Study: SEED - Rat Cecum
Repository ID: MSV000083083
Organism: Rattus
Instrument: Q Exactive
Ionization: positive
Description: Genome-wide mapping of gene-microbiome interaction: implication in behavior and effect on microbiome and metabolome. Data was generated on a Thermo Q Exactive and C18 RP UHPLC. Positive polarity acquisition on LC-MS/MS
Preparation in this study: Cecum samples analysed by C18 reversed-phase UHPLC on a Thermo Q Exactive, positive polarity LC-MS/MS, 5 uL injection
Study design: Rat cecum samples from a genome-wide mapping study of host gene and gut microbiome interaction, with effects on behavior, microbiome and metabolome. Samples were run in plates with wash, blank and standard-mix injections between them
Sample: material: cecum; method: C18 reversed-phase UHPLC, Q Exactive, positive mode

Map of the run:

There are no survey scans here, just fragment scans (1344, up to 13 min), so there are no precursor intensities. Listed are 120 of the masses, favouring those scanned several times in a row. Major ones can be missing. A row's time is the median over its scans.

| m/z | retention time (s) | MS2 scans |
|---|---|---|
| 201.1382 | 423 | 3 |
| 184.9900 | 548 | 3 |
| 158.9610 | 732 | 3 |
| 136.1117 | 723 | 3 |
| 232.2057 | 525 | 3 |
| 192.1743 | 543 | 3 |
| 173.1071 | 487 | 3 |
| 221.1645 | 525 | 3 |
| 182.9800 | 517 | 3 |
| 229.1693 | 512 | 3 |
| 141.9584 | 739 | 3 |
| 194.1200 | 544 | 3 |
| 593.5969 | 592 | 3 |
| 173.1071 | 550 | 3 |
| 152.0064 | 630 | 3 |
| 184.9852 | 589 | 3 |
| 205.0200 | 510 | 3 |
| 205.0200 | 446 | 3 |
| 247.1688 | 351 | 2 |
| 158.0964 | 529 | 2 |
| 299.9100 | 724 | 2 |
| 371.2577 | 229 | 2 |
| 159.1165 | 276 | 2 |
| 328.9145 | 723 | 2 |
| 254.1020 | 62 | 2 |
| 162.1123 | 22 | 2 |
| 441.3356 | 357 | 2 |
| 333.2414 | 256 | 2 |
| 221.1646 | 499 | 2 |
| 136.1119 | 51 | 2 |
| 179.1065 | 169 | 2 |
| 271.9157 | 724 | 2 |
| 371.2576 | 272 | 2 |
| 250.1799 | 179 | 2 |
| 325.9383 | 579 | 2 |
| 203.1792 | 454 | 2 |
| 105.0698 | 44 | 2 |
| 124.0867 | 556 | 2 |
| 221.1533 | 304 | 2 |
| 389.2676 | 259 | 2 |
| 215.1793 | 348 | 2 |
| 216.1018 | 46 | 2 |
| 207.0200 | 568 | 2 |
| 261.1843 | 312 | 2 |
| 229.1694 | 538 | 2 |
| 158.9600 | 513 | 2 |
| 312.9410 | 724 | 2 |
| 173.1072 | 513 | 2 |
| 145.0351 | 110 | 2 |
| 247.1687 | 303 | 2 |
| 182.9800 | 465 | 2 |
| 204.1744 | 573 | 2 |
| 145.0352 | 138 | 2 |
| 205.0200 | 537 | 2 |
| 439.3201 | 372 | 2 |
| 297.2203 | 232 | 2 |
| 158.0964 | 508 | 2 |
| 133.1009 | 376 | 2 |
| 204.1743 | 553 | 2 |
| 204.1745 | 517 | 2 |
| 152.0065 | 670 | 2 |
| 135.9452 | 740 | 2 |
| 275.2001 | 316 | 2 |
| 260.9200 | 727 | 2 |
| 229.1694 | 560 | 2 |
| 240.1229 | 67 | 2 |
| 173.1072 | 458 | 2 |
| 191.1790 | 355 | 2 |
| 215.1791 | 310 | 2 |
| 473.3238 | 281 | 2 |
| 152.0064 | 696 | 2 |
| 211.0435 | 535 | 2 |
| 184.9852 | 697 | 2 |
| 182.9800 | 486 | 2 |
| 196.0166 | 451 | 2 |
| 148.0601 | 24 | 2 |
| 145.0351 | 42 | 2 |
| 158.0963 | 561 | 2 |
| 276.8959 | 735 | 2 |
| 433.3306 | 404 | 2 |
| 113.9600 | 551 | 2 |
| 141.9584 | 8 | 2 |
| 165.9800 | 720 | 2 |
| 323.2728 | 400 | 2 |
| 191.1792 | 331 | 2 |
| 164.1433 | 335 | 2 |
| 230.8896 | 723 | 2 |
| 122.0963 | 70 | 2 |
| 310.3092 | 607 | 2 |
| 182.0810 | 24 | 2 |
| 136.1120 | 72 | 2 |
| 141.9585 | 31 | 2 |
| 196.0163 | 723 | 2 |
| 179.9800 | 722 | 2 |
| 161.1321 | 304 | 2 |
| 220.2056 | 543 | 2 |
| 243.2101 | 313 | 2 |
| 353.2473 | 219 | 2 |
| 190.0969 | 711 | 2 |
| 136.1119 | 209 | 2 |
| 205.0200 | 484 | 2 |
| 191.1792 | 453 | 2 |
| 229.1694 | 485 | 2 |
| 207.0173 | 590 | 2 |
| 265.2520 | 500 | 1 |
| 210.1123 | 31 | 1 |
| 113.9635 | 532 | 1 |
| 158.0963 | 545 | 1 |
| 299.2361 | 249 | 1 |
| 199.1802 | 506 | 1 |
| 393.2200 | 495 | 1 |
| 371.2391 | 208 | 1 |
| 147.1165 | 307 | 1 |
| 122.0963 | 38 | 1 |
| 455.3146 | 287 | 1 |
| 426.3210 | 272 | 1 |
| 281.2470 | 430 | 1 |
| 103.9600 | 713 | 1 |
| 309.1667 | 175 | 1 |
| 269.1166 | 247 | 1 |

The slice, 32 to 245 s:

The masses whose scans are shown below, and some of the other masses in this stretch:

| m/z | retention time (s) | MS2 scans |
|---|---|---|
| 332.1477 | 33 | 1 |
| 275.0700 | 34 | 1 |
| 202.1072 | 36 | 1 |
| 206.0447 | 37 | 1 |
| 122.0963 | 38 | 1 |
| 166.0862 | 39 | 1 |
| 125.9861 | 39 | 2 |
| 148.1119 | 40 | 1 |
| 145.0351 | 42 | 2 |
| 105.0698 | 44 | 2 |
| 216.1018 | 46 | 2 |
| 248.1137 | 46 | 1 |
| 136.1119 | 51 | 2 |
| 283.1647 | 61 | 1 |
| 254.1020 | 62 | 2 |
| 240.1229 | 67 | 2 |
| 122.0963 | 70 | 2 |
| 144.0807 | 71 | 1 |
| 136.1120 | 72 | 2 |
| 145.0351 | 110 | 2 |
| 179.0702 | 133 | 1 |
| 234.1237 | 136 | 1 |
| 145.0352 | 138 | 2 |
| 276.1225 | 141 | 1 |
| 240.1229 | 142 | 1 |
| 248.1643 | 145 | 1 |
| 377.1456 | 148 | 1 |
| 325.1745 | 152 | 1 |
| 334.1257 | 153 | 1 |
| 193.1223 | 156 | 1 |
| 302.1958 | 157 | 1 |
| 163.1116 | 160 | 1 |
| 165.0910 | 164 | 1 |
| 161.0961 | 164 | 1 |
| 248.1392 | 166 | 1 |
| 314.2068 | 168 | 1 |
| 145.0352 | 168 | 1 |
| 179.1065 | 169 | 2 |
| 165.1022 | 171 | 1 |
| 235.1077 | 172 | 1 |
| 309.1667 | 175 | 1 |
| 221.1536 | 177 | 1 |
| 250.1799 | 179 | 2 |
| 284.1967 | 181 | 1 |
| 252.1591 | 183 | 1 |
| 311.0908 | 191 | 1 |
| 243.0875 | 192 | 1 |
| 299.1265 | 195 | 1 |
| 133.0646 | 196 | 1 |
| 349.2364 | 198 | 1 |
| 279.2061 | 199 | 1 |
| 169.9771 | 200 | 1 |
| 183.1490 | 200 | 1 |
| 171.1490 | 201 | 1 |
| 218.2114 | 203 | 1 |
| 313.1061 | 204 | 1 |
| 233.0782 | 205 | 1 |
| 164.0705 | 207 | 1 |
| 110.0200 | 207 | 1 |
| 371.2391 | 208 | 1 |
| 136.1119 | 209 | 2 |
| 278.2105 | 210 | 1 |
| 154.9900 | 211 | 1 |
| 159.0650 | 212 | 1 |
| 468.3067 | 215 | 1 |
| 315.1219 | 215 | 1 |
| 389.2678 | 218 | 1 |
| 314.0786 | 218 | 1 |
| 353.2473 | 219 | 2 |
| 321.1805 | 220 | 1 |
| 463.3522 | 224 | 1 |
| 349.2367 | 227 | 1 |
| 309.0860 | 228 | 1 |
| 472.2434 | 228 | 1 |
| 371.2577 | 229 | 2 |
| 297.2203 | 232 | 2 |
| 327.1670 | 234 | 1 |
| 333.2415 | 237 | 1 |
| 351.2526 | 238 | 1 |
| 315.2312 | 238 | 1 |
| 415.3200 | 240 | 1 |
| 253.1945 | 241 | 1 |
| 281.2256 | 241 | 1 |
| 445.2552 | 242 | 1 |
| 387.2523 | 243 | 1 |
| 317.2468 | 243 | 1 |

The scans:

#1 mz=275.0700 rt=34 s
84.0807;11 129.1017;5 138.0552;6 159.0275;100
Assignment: Small ions: 138.0552 C7H8NO2+, 129.1017 C6H13N2O+, 84.0807 C5H10N+. No confident formula. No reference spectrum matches.

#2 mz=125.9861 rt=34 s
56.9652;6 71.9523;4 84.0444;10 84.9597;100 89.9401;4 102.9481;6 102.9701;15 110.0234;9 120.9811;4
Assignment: Probably not a sample metabolite as such: calcium adduct ion, CaC3H4NO2+.

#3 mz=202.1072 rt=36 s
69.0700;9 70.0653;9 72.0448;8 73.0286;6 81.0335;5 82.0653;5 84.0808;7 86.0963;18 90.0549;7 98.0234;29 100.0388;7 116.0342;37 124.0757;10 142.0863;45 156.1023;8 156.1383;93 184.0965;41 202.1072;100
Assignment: Likely pantothenic acid, CC(C)(CO)C(O)C(=O)NCCC(=O)O (C9H17NO5, [M+H-H2O]+).
Peaks:
69.0700 C5H9+
70.0653 C4H8N+
72.0448 C3H6NO+
73.0286 C3H5O2+
81.0335 C5H5O+
82.0653 C5H8N+
84.0808 C5H10N+
86.0963 C5H12N+
90.0549 C3H8NO2+
98.0234 C4H4NO2+
100.0388 C4H6NO2+
116.0342 C4H6NO3+ from *C(=O)NCCC(=O)O
124.0757 C7H10NO+ loss of C2H6O3
142.0863 C7H12NO2+ loss of C2H4O2
156.1023 C8H14NO2+ loss of CH2O2
184.0965 C9H14NO3+ loss of H2O
202.1072 C9H16NO4+ (precursor)
Structure candidates for C9H17NO5 [M+H-H2O]+, most likely first:
81% pantothenic acid, CC(C)(CO)C(O)C(=O)NCCC(=O)O
19% none of these

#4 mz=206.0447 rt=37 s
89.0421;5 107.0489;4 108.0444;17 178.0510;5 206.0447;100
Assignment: Ion C10H8NO4+, likely [M+H]+ of C10H7NO4; structure open. This scan alone may not settle the call.
Peaks:
107.0489 C7H7O+ loss of C3HNO3
108.0444 C6H6NO+ loss of C4H2O3
206.0447 C10H8NO4+ (precursor)
Structure candidates for C10H7NO4 [M+H]+, most likely first:
21% xanthurenic acid, O=C(O)c1cc(O)c2cccc(O)c2n1
6% 6-hydroxykynurenic acid, O=C(O)c1cc(=O)c2cc(O)ccc2[nH]1
6% (8-hydroxy-4-oxo-1H-quinolin-2-yl) formate, O=COc1cc(=O)c2cccc(O)c2[nH]1
67% none of these

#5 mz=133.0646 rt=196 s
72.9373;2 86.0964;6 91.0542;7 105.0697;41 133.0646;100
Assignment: Precursor loses CO to 105.0697, C2H2O to 91.0542. Small ions: 105.0697 C8H9+, 91.0542 C7H7+, 86.0964 C5H12N+. No confident formula. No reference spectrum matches.

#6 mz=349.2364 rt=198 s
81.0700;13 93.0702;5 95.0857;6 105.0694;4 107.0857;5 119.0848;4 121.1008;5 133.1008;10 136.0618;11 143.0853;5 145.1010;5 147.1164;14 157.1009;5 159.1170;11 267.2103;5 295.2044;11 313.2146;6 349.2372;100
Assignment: [M+H]+ of C21H32O4; best candidate, uncertain: Alfadolone, CC12CC(=O)C3C(CCC4CC(O)CCC43C)C1CCC2C(=O)CO.
Peaks:
81.0700 C6H9+
93.0702 C7H9+
95.0857 C7H11+
105.0694 C8H9+
107.0857 C8H11+
119.0848 C9H11+
121.1008 C9H13+
133.1008 C10H13+
143.0853 C11H11+
145.1010 C11H13+
147.1164 C11H15+
157.1009 C12H13+
159.1170 C12H15+
267.2103 C20H27+
295.2044 C21H27O+ loss of 3 H2O
313.2146 C21H29O2+ loss of 2 H2O
349.2372 C21H33O4+ (precursor)
Structure candidates for C21H32O4 [M+H]+, most likely first:
53% Alfadolone, CC12CC(=O)C3C(CCC4CC(O)CCC43C)C1CCC2C(=O)CO
8% CC(=O)C1(O)CCC2C3CCC4CC(O)CCC4(C)C3C(=O)CC21C
39% none of these

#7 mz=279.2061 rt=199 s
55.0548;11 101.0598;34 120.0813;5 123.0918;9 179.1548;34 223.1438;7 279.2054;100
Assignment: Best ion formula, uncertain: C16H27N2O2+.
Peaks:
55.0548 C4H7+
101.0598 C5H9O2+
120.0813 C8H10N+
123.0918 C7H11N2+
179.1548 C11H19N2+
223.1438 C12H19N2O2+ loss of C4H8
279.2054 C16H27N2O2+ (precursor)

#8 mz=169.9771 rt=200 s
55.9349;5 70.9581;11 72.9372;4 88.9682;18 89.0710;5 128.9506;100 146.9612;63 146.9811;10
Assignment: Likely inorganic or metal-containing ion.

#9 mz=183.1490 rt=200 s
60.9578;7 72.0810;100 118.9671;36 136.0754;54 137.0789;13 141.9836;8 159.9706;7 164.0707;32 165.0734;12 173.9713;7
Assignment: Composition C10H19N2O+; not identified further. Much of the strong signal is not assigned to this ion.

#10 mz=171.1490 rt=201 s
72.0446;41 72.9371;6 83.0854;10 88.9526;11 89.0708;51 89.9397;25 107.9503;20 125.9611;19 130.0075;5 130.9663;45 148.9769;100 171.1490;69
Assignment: Best ion formula, uncertain: C9H19N2O+. Much of the strong signal is not assigned to this ion.

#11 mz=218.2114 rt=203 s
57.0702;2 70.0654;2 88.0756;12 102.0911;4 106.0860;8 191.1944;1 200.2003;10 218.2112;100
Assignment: [M+H]+ of C12H27NO2; best candidate, uncertain: 2-[2-hydroxyethyl(octyl)amino]ethanol, CCCCCCCCN(CCO)CCO.
Peaks:
57.0702 C4H9+
70.0654 C4H8N+
88.0756 C4H10NO+
102.0911 C5H12NO+
106.0860 C4H12NO2+
200.2003 C12H26NO+ loss of H2O
218.2112 C12H28NO2+ (precursor)
Structure candidates, most likely first:
58% 2-[2-hydroxyethyl(octyl)amino]ethanol, CCCCCCCCN(CCO)CCO as [M+H]+
7% Dodecanoic acid, CCCCCCCCCCCC(=O)O as [M+NH4]+
35% none of these

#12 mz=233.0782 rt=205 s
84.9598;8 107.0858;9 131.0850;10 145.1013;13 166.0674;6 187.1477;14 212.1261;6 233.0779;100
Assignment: Composition C11H14NaO4+; not identified further. This scan alone may not settle the call.

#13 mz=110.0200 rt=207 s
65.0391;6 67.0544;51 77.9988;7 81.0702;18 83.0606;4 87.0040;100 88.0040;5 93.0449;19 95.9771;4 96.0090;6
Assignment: Likely inorganic or metal-containing ion. This scan alone may not settle the call.

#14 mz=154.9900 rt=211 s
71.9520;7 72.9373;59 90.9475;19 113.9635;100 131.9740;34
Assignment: Likely inorganic or metal-containing ion.

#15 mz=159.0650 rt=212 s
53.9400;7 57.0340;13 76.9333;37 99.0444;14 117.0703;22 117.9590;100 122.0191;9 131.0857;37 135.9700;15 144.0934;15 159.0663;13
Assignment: Best ion formula, uncertain: C7H11O4+. This scan alone may not settle the call.

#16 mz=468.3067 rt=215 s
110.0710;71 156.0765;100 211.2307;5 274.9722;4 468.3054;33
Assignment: Best ion formula, uncertain: C24H42N3O6+.
Peaks:
110.0710 C5H8N3+
156.0765 C6H10N3O2+
468.3054 C24H42N3O6+ (precursor)
Structure candidates for C24H41N3O6 [M+H]+, most likely first:
11% CCCCCCCCC1OOC(CCCCCCCC(=O)NC(Cc2cnc[nH]2)C(=O)O)O1 (in silico)
89% none of these

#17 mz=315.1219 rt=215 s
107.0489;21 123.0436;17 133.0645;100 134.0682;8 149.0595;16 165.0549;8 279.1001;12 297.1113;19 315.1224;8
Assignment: Ion C18H19O5+, likely [M+H]+ of C18H18O5; structure open.
Peaks:
107.0489 C7H7O+
123.0436 C7H7O2+
133.0645 C9H9O+
149.0595 C9H9O2+
165.0549 C9H9O3+
279.1001 C18H15O3+ loss of 2 H2O
297.1113 C18H17O4+ loss of H2O
315.1224 C18H19O5+ (precursor)
Structure candidates for C18H18O5 [M+H]+, most likely first:
26% 5-Hydroxyenterolactone, O=C1OCC(Cc2cccc(O)c2)C1Cc1cc(O)cc(O)c1
10% 4'-Hydroxyenterolactone, O=C1OCC(Cc2ccc(O)c(O)c2)C1Cc1cccc(O)c1
8% 4-Hydroxyenterolactone, O=C1OCC(Cc2cccc(O)c2)C1Cc1ccc(O)c(O)c1
4% 6'-Hydroxyenterolactone, O=C1OCC(Cc2cc(O)ccc2O)C1Cc1cccc(O)c1
4% 6-Hydroxyenterolactone, O=C1OCC(Cc2cccc(O)c2)C1Cc1cc(O)ccc1O
48% none of these

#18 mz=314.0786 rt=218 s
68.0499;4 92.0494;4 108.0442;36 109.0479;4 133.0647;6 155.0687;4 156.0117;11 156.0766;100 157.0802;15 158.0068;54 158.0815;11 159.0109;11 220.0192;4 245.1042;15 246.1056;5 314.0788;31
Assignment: Small ions: 158.0815 C7H12NO3+, 156.0766 C6H10N3O2+, 108.0442 C6H6NO+. No confident formula. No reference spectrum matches.

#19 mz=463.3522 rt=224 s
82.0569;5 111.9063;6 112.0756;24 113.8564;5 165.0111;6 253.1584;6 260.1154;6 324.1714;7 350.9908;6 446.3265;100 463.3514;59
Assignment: Best ion formula, uncertain: C27H47N2O4+.
Peaks:
112.0756 C6H10NO+
253.1584 C18H21O+
446.3265 C27H44NO4+ loss of NH3
463.3514 C27H47N2O4+ (precursor)

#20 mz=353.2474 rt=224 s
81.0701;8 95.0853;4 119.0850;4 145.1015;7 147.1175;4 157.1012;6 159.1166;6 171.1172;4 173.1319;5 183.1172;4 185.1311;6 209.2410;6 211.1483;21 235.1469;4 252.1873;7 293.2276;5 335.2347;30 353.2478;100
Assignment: Composition C24H33O2+; not identified further.
Peaks:
81.0701 C6H9+
95.0853 C7H11+
119.0850 C9H11+
145.1015 C11H13+
147.1175 C11H15+
157.1012 C12H13+
159.1166 C12H15+
171.1172 C13H15+
173.1319 C13H17+
183.1172 C14H15+
211.1483 C16H19+
235.1469 C18H19+
252.1873 C19H24+•
353.2478 C24H33O2+ (precursor)
Structure candidates, most likely first:
20% 3,7-Diketocholanic acid, CC(CCC(=O)O)C1CCC2C3C(=O)CC4CC(=O)CCC4(C)C3CCC12C as [M+H-2H2O]+
10% CC(CCC(=O)O)C1CCC2C3=CCC4CC(O)CCC4(C)C3=CC(O)C21C as [M+H-2H2O]+
9% 3-Oxo-5beta-chola-7,11-dien-24-oic Acid, CC(CCC(=O)O)C1CCC2C3=CCC4CC(=O)CCC4(C)C3C=CC21C as [M+H-H2O]+
61% none of these

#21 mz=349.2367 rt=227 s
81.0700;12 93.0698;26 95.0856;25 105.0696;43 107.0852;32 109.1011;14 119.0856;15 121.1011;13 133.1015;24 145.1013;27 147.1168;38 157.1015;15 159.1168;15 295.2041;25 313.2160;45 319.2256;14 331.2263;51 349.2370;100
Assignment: Tentatively Alfadolone, CC12CC(=O)C3C(CCC4CC(O)CCC43C)C1CCC2C(=O)CO or a related isomer (C21H32O4, [M+H]+).
Peaks:
81.0700 C6H9+
93.0698 C7H9+
95.0856 C7H11+
105.0696 C8H9+
107.0852 C8H11+
109.1011 C8H13+
119.0856 C9H11+
121.1011 C9H13+
133.1015 C10H13+
145.1013 C11H13+
147.1168 C11H15+
157.1015 C12H13+
159.1168 C12H15+
313.2160 C21H29O2+ loss of 2 H2O
319.2256 C20H31O3+ loss of CH2O
331.2263 C21H31O3+ loss of H2O
349.2370 C21H33O4+ (precursor)
Structure candidates for C21H32O4 [M+H]+, most likely first:
46% Alfadolone, CC12CC(=O)C3C(CCC4CC(O)CCC43C)C1CCC2C(=O)CO
20% CC(=O)C1(O)CCC2C3CCC4CC(O)CCC4(C)C3C(=O)CC21C
7% CC(=O)C1CCC2C3CCC4CC(O)C(O)CC4(C)C3C(=O)CC12C
27% none of these

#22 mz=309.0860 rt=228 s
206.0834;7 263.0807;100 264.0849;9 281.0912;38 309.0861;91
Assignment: Likely Flazin, O=C(O)c1cc2c([nH]c3ccccc32)c(-c2ccc(CO)o2)n1 (C17H12N2O4, [M+H]+).
Peaks:
263.0807 C16H11N2O2+ loss of CH2O2
281.0912 C16H13N2O3+ loss of CO
309.0861 C17H13N2O4+ (precursor)
Structure candidates for C17H12N2O4 [M+H]+, most likely first:
76% Flazin, O=C(O)c1cc2c([nH]c3ccccc32)c(-c2ccc(CO)o2)n1
24% none of these

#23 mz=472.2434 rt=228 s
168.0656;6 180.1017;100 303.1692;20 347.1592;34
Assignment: Candidate ion formulas, none certain: C25H34N3O6+, score 0.50. Top candidate: [M+H]+ of C25H33N3O6. If C25H34N3O6+: assigned product ions: 347.1592 C18H23N2O5+, 303.1692 C17H23N2O3+, 180.1017 C10H14NO2+, 168.0656 C8H10NO3+. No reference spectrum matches.

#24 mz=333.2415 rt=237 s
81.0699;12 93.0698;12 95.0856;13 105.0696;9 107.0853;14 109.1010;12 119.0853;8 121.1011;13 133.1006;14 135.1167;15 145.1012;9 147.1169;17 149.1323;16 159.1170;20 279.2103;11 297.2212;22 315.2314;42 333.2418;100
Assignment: Composition C21H33O3+; not identified further.
Peaks:
81.0699 C6H9+
93.0698 C7H9+
95.0856 C7H11+
105.0696 C8H9+
107.0853 C8H11+
109.1010 C8H13+
119.0853 C9H11+
121.1011 C9H13+
133.1006 C10H13+
135.1167 C10H15+
145.1012 C11H13+
147.1169 C11H15+
149.1323 C11H17+
159.1170 C12H15+
279.2103 C21H27+ loss of 3 H2O
297.2212 C21H29O+ loss of 2 H2O
315.2314 C21H31O2+ loss of H2O
333.2418 C21H33O3+ (precursor)

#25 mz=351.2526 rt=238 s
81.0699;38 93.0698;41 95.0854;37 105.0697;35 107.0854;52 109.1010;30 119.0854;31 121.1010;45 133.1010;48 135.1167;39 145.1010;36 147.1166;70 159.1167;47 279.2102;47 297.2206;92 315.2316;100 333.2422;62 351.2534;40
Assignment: Ion C21H35O4+, likely [M+H]+ of C21H34O4; structure open. Class: Steroids and steroid derivatives.
Peaks:
81.0699 C6H9+
93.0698 C7H9+
95.0854 C7H11+
105.0697 C8H9+
107.0854 C8H11+
109.1010 C8H13+
119.0854 C9H11+
121.1010 C9H13+
133.1010 C10H13+
135.1167 C10H15+
145.1010 C11H13+
147.1166 C11H15+
159.1167 C12H15+
279.2102 C21H27+
297.2206 C21H29O+ loss of 3 H2O
315.2316 C21H31O2+ loss of 2 H2O
333.2422 C21H33O3+ loss of H2O
351.2534 C21H35O4+ (precursor)
Structure candidates for C21H34O4 [M+H]+, most likely first:
30% 3alpha,20alpha,21-Trihydroxy-5beta-pregnane-11-one, CC12CC(=O)C3C(CCC4CC(O)CCC43C)C1CCC2C(O)CO
7% Pregnanetriolone, CC(O)C1(O)CCC2C3CCC4CC(O)CCC4(C)C3C(=O)CC21C
63% none of these

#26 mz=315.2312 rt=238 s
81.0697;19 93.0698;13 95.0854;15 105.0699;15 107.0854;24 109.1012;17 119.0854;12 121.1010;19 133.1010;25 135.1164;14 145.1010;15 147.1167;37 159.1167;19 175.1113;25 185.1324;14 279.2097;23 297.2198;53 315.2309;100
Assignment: Comes out with scan 25, and together they fit one molecule, C21H34O4, as [M+H]+ there and [M+H-2H2O]+ here. So this ion is probably C21H31O2+.
Peaks:
81.0697 C6H9+
93.0698 C7H9+
95.0854 C7H11+
105.0699 C8H9+
107.0854 C8H11+
109.1012 C8H13+
119.0854 C9H11+
121.1010 C9H13+
133.1010 C10H13+
135.1164 C10H15+
145.1010 C11H13+
147.1167 C11H15+
159.1167 C12H15+
185.1324 C14H17+
279.2097 C21H27+ loss of 2 H2O
297.2198 C21H29O+ loss of H2O
315.2309 C21H31O2+ (precursor)

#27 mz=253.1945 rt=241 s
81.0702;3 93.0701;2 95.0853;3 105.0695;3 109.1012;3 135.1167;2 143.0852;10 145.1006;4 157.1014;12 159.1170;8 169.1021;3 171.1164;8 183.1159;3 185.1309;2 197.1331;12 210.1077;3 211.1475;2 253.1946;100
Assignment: Composition C19H25+; not identified further. Possibly formed in the source.
Peaks:
81.0702 C6H9+
93.0701 C7H9+
95.0853 C7H11+
105.0695 C8H9+
109.1012 C8H13+
135.1167 C10H15+
143.0852 C11H11+
145.1006 C11H13+
157.1014 C12H13+ loss of C7H12
159.1170 C12H15+ loss of C7H10
171.1164 C13H15+ loss of C6H10
183.1159 C14H15+ loss of C5H10
197.1331 C15H17+ loss of C4H8
211.1475 C16H19+ loss of C3H6
253.1946 C19H25+ (precursor)

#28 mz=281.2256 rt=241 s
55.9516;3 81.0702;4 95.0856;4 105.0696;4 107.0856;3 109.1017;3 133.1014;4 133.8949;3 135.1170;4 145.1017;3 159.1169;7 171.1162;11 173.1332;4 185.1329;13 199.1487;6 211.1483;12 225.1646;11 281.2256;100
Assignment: Composition C21H29+; not identified further.
Peaks:
81.0702 C6H9+
95.0856 C7H11+
105.0696 C8H9+
107.0856 C8H11+
109.1017 C8H13+
133.1014 C10H13+
135.1170 C10H15+
145.1017 C11H13+
159.1169 C12H15+
171.1162 C13H15+
173.1332 C13H17+
185.1329 C14H17+ loss of C7H12
199.1487 C15H19+ loss of C6H10
211.1483 C16H19+ loss of C5H10
281.2256 C21H29+ (precursor)

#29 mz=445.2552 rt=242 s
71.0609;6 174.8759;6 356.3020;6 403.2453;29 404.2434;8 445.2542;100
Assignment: Composition C24H38NaO6+; not identified further.
Peaks:
403.2453 C22H36NaO5+ loss of C2H2O
445.2542 C24H38NaO6+ (precursor)
Structure candidates for C24H38O6 [M+Na]+, most likely first:
12% CCCCCCCCCCCC(Cc1cc(O)cc(OC)c1OC(C)=O)OC(C)=O
88% none of these

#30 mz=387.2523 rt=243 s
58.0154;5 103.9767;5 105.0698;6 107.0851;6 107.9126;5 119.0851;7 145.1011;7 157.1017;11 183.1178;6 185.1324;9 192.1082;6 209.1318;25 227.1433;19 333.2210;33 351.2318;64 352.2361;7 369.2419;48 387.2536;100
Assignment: Composition C24H35O4+; not identified further.
Peaks:
105.0698 C8H9+
107.0851 C8H11+
119.0851 C9H11+
145.1011 C11H13+
157.1017 C12H13+
185.1324 C14H17+
209.1318 C16H17+
227.1433 C16H19O+
333.2210 C24H29O+ loss of 3 H2O
351.2318 C24H31O2+ loss of 2 H2O
369.2419 C24H33O3+ loss of H2O
387.2536 C24H35O4+ (precursor)

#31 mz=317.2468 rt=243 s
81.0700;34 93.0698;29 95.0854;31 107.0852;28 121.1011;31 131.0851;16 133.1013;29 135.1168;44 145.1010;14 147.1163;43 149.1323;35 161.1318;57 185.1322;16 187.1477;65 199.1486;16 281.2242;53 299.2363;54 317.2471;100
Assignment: Ion C21H33O2+, likely [M+H]+ of C21H32O2; structure open. Class: Steroids and steroid derivatives.
Peaks:
81.0700 C6H9+
93.0698 C7H9+
95.0854 C7H11+
107.0852 C8H11+
121.1011 C9H13+
131.0851 C10H11+
133.1013 C10H13+
135.1168 C10H15+
145.1010 C11H13+
147.1163 C11H15+
149.1323 C11H17+
161.1318 C12H17+
185.1322 C14H17+
187.1477 C14H19+
199.1486 C15H19+
299.2363 C21H31O+ loss of H2O
317.2471 C21H33O2+ (precursor)
Structure candidates, most likely first:
23% CC(=O)C1=CCC2C3CCC4CC(O)CCC4(C)C3CCC12C as [M+H]+
5% CC(=O)C1(O)CCC2C3CCC4CC(O)CCC4(C)C3CCC21C as [M+H-H2O]+
3% 3alpha,12alpha-Dihydroxy-5beta-pregnan-20-one, CC(=O)C1CCC2C3CCC4CC(O)CCC4(C)C3CC(O)C12C as [M+H-H2O]+
69% none of these

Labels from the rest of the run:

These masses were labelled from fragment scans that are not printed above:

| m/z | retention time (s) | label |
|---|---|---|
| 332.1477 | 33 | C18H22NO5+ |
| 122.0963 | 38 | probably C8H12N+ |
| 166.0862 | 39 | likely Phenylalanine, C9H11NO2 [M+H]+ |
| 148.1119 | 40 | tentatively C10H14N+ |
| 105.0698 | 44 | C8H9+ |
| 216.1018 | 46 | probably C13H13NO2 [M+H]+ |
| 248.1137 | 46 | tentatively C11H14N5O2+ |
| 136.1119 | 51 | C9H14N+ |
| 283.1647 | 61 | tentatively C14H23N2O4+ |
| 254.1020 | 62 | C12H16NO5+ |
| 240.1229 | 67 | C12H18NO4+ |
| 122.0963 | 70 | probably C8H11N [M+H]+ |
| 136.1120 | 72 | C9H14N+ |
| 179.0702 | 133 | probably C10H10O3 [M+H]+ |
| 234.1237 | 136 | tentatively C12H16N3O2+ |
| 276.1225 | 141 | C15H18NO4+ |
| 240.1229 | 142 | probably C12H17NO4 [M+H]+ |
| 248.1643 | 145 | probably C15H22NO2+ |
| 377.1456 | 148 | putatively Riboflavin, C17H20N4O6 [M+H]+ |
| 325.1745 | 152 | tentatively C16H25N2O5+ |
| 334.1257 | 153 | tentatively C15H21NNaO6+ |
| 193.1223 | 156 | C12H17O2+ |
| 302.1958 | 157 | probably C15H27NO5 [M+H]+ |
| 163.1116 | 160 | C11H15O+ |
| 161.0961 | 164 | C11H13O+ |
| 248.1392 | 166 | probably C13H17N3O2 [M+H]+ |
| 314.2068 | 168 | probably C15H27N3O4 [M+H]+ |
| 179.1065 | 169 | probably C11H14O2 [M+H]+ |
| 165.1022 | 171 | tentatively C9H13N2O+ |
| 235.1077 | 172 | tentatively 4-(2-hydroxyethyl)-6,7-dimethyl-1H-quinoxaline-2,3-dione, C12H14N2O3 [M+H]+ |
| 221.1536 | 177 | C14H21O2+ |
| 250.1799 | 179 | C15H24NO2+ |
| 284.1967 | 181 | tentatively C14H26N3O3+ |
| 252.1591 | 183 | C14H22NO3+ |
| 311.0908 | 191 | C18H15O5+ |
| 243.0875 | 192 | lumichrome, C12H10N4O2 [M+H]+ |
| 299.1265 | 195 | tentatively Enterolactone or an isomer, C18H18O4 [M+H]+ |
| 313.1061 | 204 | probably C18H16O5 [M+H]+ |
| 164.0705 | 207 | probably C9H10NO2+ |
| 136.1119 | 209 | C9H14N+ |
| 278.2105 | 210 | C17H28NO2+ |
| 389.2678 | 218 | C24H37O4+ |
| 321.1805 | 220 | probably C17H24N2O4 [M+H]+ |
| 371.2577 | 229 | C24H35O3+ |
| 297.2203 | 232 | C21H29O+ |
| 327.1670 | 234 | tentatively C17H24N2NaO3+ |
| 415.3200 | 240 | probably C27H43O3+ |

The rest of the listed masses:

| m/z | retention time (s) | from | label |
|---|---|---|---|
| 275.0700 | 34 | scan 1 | no label |
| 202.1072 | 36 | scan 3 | likely pantothenic acid, C9H17NO5 [M+H-H2O]+ |
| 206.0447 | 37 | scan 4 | probably C10H7NO4 [M+H]+ |
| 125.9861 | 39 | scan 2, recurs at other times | probably a calcium adduct ion (perhaps background, or a peak's tail) |
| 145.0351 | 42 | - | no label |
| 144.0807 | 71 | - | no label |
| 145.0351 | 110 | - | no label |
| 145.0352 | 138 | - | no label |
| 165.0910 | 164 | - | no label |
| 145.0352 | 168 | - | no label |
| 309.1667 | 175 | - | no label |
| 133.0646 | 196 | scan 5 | no label |
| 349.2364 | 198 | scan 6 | tentatively Alfadolone, C21H32O4 [M+H]+ |
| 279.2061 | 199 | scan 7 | tentatively C16H27N2O2+ |
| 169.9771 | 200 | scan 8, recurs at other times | probably an inorganic or metal-containing ion (perhaps background, or a peak's tail) |
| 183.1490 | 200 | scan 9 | probably C10H19N2O+ (the spectrum may be mixed) |
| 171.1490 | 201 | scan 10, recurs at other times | tentatively C9H19N2O+ (the spectrum may be mixed) (perhaps background, or a peak's tail) |
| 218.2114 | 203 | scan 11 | tentatively 2-[2-hydroxyethyl(octyl)amino]ethanol, C12H27NO2 [M+H]+, usually a lab contaminant |
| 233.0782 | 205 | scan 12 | probably C11H14NaO4+ |
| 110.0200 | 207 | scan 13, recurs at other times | probably an inorganic or metal-containing ion (perhaps background, or a peak's tail) |
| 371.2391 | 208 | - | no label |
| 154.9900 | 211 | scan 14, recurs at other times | probably an inorganic or metal-containing ion (perhaps background, or a peak's tail) |
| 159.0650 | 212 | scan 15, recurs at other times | tentatively C7H11O4+ (perhaps background, or a peak's tail) |
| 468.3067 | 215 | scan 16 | tentatively C24H42N3O6+ |
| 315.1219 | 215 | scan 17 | probably C18H18O5 [M+H]+ |
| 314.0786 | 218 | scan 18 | no label |
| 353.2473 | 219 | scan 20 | C24H33O2+ |
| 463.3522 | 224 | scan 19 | tentatively C27H47N2O4+ |
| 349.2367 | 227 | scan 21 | tentatively Alfadolone or an isomer, C21H32O4 [M+H]+ |
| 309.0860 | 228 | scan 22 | likely Flazin, C17H12N2O4 [M+H]+ |
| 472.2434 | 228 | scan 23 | no label |
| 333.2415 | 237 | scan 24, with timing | probably [M+H-H2O]+ of the molecule that gives 351.2526 (C21H34O4) |
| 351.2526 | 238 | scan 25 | probably C21H34O4 [M+H]+ |
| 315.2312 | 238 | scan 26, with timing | probably [M+H-2H2O]+ of the molecule that gives 351.2526 (C21H34O4) |
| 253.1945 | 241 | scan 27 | C19H25+ |
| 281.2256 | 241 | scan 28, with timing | probably [M+H-2H2O]+ of the molecule that gives 317.2468 (C21H32O2) |
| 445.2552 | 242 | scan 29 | C24H38NaO6+ |
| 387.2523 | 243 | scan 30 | C24H35O4+ |
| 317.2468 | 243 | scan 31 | probably C21H32O2 [M+H]+ |

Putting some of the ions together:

- At 238 s, 3 masses probably come from one molecule, C21H34O4: 351.2526 [M+H]+, 333.2415 [M+H-H2O]+ and 315.2312 [M+H-2H2O]+.
- At 243 s, 2 masses probably come from one molecule, C21H32O2: 317.2468 [M+H]+ and 281.2256 [M+H-2H2O]+.